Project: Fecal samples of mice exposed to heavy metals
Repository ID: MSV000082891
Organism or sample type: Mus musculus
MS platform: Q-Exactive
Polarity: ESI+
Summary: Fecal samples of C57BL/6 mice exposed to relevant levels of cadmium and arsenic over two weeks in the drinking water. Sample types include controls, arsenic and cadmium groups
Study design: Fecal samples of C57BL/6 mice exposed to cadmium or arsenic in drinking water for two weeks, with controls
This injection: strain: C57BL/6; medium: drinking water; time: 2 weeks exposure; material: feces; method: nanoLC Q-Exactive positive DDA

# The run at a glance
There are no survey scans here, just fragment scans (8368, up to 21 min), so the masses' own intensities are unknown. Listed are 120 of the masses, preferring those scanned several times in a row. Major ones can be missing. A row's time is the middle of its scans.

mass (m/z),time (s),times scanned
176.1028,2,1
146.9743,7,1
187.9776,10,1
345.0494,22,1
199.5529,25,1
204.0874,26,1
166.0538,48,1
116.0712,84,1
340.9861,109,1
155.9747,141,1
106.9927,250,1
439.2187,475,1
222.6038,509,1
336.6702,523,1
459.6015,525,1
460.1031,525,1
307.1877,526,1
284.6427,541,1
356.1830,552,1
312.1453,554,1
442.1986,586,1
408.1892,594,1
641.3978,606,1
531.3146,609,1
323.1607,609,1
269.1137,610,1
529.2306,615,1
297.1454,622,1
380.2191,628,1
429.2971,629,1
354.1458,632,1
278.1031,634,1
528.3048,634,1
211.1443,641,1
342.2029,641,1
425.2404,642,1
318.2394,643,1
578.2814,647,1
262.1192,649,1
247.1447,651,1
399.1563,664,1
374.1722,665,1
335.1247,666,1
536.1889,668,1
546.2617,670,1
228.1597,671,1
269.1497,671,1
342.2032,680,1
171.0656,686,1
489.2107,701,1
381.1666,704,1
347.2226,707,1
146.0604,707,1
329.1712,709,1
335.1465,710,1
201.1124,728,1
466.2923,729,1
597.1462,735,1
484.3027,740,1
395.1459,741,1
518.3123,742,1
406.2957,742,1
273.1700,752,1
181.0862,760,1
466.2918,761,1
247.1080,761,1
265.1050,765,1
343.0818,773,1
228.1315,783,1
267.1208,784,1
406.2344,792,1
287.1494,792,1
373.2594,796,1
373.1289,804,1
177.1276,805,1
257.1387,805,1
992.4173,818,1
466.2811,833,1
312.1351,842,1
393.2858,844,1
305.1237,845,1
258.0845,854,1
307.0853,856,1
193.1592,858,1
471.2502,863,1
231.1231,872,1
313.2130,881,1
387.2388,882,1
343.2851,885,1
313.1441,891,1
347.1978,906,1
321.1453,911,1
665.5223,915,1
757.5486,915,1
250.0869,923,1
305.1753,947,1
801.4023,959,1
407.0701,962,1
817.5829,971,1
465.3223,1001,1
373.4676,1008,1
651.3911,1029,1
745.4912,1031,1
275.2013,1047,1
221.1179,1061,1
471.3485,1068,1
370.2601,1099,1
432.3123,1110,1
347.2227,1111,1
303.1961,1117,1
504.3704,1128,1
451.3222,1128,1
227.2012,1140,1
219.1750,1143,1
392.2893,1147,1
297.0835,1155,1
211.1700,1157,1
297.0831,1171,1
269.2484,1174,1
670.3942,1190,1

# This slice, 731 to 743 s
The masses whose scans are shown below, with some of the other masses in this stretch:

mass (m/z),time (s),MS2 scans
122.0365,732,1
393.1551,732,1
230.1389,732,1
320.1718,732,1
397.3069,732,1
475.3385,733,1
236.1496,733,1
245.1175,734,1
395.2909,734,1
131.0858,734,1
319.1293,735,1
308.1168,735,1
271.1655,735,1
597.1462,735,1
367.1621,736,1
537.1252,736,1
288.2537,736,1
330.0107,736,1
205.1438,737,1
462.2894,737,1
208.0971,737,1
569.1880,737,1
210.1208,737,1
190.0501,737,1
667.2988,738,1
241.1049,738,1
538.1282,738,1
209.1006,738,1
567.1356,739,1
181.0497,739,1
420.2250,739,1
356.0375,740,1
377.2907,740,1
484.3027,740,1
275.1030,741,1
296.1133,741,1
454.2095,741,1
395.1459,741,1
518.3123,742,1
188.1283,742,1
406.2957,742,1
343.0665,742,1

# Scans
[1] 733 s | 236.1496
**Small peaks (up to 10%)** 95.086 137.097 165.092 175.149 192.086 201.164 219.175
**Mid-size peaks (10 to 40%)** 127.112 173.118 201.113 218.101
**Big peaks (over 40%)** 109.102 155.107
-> Losses from the precursor: H2O + NH3 to 201.113. Fragment formulas: 173.118 C9H17O3+, 155.107 C9H15O2+, 109.102 C8H13+. Tentatively 2-Hydroxydecanedioic acid, O=C(O)CCCCCCCC(O)C(=O)O (C10H18O5, [M+NH4]+).
Possible structures for C10H18O5 [M+NH4]+ (probability):
2-Hydroxydecanedioic acid, O=C(O)CCCCCCCC(O)C(=O)O 0.51
none of these 0.49

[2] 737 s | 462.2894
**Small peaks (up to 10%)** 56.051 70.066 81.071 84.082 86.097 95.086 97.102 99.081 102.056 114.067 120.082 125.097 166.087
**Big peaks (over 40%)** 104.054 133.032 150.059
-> Fragment formulas: 150.059 C5H12NO2S+, 104.054 C4H10NS+. Tentative composition C23H44NO6S+.

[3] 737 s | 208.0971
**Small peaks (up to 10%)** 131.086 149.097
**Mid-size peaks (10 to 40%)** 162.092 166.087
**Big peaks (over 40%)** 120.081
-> Peaks explained: 166.087 C9H12NO2+, 162.092 C10H12NO+, 120.081 C8H10N+. [M+H]+ of N-acetylphenylalanine (C11H13NO3); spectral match. CC(O)=NC(Cc1ccccc1)C(=O)O Isomers are not excluded. Belongs to Carboxylic acids and derivatives.

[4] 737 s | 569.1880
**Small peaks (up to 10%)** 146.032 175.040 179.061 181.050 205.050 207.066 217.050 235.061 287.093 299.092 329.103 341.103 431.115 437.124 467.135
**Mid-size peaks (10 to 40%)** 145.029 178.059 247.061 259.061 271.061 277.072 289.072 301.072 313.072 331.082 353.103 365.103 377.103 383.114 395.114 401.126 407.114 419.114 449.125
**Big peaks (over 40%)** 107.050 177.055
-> Assigned product ions: 449.125 C25H21O8+, 419.114 C24H19O7+, 407.114 C23H19O7+, 301.072 C16H13O6+, 177.055 C10H9O3+, 107.050 C7H7O+. Ion C26H33O14+, likely [M+H]+ of C26H32O14; structure open.

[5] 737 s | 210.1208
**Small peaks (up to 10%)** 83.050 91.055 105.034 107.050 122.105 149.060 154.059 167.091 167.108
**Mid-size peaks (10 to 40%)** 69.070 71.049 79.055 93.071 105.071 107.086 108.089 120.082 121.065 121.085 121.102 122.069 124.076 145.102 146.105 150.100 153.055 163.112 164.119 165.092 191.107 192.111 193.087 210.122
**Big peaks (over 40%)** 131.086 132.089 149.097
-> Losses from the precursor: H2O to 192.111, C2H4O2 to 150.100, CH2O2 + H2O to 146.105. Small ions: 83.050 C5H7O+, 69.070 C5H9+.

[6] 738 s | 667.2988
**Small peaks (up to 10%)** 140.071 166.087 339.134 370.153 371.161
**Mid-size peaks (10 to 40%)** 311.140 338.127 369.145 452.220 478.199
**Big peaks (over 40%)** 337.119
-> Peaks explained: 369.145 C20H21N2O5+, 338.127 C16H20NO7+, 337.119 C19H17N2O4+. Ion C34H43N4O10+, likely [M+H]+ of C34H42N4O10; structure open.

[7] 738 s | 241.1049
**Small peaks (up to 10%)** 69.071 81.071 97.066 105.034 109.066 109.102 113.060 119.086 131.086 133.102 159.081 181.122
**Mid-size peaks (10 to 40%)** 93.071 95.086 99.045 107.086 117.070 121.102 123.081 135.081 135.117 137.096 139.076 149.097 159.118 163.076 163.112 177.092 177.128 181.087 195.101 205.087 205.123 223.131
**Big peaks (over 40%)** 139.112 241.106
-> Elutes with scan 1, and the two masses fit one molecule, C10H18O5, as [M+NH4]+ there and [M+Na]+ here. From this scan alone: Losses from the precursor: CH2O2 to 195.101. Small ions: 117.070 C9H9+, 109.102 C8H13+, 99.045 C5H7O2+, 95.086 C7H11+, 69.071 C5H9+.

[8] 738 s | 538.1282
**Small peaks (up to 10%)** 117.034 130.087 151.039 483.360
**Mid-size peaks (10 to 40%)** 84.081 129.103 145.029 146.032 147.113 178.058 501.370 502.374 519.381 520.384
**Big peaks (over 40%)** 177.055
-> Small ions: 147.113 C6H15N2O2+, 84.081 C5H10N+.

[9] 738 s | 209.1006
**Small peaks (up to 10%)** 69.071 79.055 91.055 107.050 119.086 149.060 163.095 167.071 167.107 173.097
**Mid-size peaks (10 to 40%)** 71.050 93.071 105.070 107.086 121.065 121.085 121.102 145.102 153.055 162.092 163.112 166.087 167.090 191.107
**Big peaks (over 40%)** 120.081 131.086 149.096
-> Losses from the precursor: C2H2O to 167.090. [M+H]+ of C11H13NO3, probably N-acetylphenylalanine, CC(=O)NC(Cc1ccccc1)C(=O)O. Likely class: Carboxylic acids and derivatives. What was isolated is the M+1 isotope of that ion.

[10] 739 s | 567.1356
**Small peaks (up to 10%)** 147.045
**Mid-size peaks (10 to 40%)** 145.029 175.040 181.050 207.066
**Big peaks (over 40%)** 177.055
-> Peaks explained: 207.066 C11H11O4+, 177.055 C10H9O3+, 175.040 C10H7O3+, 145.029 C9H5O2+. Tentative composition C25H27O15+.
Possible structures for C25H26O15 [M+H]+ (probability):
COc1cc(C=CC(=O)OC(C(=O)O)C(O)C(O)C(OC(=O)c2cc(OC)c(O)c(OC)c2)C(=O)O)ccc1O (in silico) 0.13
none of these 0.87

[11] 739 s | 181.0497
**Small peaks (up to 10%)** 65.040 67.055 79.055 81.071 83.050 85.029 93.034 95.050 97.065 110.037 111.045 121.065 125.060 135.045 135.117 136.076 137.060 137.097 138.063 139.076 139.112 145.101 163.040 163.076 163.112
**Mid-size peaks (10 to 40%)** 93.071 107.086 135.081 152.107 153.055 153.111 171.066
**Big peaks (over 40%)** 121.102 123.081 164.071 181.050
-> Losses from the precursor: CO to 153.055, CO2 to 137.060. Composition C9H9O4+; not identified further. A better scan would help confirm this. Some main peaks are unassigned, so the spectrum may be mixed.

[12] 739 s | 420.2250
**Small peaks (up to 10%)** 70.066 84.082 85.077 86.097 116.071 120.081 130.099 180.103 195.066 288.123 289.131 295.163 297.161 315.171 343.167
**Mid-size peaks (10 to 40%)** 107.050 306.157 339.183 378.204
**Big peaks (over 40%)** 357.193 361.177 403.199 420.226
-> Peaks explained: 403.199 C20H27N4O5+, 361.177 C19H25N2O5+, 357.193 C19H25N4O3+. Composition C20H30N5O5+; not identified further.

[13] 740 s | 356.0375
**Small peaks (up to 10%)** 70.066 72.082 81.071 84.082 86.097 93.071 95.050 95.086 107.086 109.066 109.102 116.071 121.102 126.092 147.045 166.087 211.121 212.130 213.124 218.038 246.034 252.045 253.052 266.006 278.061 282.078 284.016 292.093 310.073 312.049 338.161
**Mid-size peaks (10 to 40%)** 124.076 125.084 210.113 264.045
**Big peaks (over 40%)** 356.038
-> Small ions: 124.076 C7H10NO+, 116.071 C5H10NO2+, 86.097 C5H12N+, 84.082 C5H10N+, 70.066 C4H8N+.

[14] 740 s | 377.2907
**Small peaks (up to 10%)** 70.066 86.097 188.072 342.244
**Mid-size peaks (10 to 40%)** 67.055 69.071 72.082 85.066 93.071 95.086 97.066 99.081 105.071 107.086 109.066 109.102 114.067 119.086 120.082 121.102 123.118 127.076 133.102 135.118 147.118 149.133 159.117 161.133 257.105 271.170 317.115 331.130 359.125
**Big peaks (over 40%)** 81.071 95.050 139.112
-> Small ions: 121.102 C9H13+, 109.102 C8H13+, 95.086 C7H11+, 95.050 C6H7O+, 81.071 C6H9+.

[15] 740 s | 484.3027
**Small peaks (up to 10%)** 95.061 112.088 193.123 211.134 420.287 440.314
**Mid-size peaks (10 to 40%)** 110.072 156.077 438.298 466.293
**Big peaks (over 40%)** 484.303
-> Fragment formulas: 466.293 C24H40N3O6+, 438.298 C23H40N3O5+, 156.077 C6H10N3O2+, 110.072 C5H8N3+. Level 4: C24H41N3O7 | [M+H]+.

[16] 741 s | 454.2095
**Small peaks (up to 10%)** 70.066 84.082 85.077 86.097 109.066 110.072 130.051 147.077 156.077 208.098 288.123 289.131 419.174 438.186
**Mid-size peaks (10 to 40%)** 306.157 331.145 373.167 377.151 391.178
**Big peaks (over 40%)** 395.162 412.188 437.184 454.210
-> Losses from the precursor: NH3 to 437.184. Peaks explained: 437.184 C23H25N4O5+, 412.188 C22H26N3O5+, 395.162 C22H23N2O5+, 391.178 C22H23N4O3+. Tentative composition C23H28N5O5+.

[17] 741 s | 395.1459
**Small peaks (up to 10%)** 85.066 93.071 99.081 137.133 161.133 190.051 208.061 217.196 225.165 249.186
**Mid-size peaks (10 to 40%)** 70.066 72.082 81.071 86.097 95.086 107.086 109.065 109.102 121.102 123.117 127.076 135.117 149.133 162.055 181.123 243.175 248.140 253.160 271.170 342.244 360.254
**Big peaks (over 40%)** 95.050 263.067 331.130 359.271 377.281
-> Losses from the precursor: CH2O2 + H2O to 331.130. Small ions: 95.086 C7H11+, 95.050 C6H7O+, 86.097 C5H12N+, 81.071 C6H9+, 72.082 C4H10N+.

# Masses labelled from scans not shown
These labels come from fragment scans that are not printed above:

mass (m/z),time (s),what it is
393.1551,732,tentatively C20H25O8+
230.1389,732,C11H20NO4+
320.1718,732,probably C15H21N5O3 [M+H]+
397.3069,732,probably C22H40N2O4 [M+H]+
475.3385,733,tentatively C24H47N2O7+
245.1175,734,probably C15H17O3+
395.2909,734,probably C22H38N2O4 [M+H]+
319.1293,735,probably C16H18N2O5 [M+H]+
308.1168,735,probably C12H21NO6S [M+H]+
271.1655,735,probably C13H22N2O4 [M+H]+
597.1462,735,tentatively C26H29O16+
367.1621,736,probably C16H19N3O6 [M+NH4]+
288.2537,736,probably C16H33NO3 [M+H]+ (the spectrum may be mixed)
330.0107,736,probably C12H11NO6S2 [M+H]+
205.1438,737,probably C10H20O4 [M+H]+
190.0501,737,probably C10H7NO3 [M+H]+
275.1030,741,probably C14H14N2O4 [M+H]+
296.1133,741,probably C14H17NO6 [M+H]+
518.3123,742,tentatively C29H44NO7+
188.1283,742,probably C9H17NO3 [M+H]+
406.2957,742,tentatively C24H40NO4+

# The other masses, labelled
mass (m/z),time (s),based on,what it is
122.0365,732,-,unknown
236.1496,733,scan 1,"tentatively 2-Hydroxydecanedioic acid, C10H18O5 [M+NH4]+"
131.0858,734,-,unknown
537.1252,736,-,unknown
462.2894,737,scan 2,tentatively C23H44NO6S+
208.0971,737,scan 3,"putatively N-acetylphenylalanine, C11H13NO3 [M+H]+"
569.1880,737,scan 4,probably C26H32O14 [M+H]+
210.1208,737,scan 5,unknown
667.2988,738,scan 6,probably C34H42N4O10 [M+H]+
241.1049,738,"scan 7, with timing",probably [M+Na]+ of the molecule that gives 236.1496 (tentatively 2-Hydroxydecanedioic acid)
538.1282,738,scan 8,unknown
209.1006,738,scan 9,perhaps an isotope peak of C11H14NO3+
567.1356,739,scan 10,tentatively C25H27O15+
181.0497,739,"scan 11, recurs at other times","probably C9H9O4+ (the spectrum may be mixed) (perhaps background, or a peak's tail)"
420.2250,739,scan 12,C20H30N5O5+
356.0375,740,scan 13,unknown
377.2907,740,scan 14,unknown
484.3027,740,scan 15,probably C24H41N3O7 [M+H]+
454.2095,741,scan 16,tentatively C23H28N5O5+
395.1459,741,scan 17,unknown
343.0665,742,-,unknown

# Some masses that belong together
- At 733 s, 2 masses probably come from one molecule, tentatively 2-Hydroxydecanedioic acid (C10H18O5): 236.1496 [M+NH4]+ and 241.1049 [M+Na]+.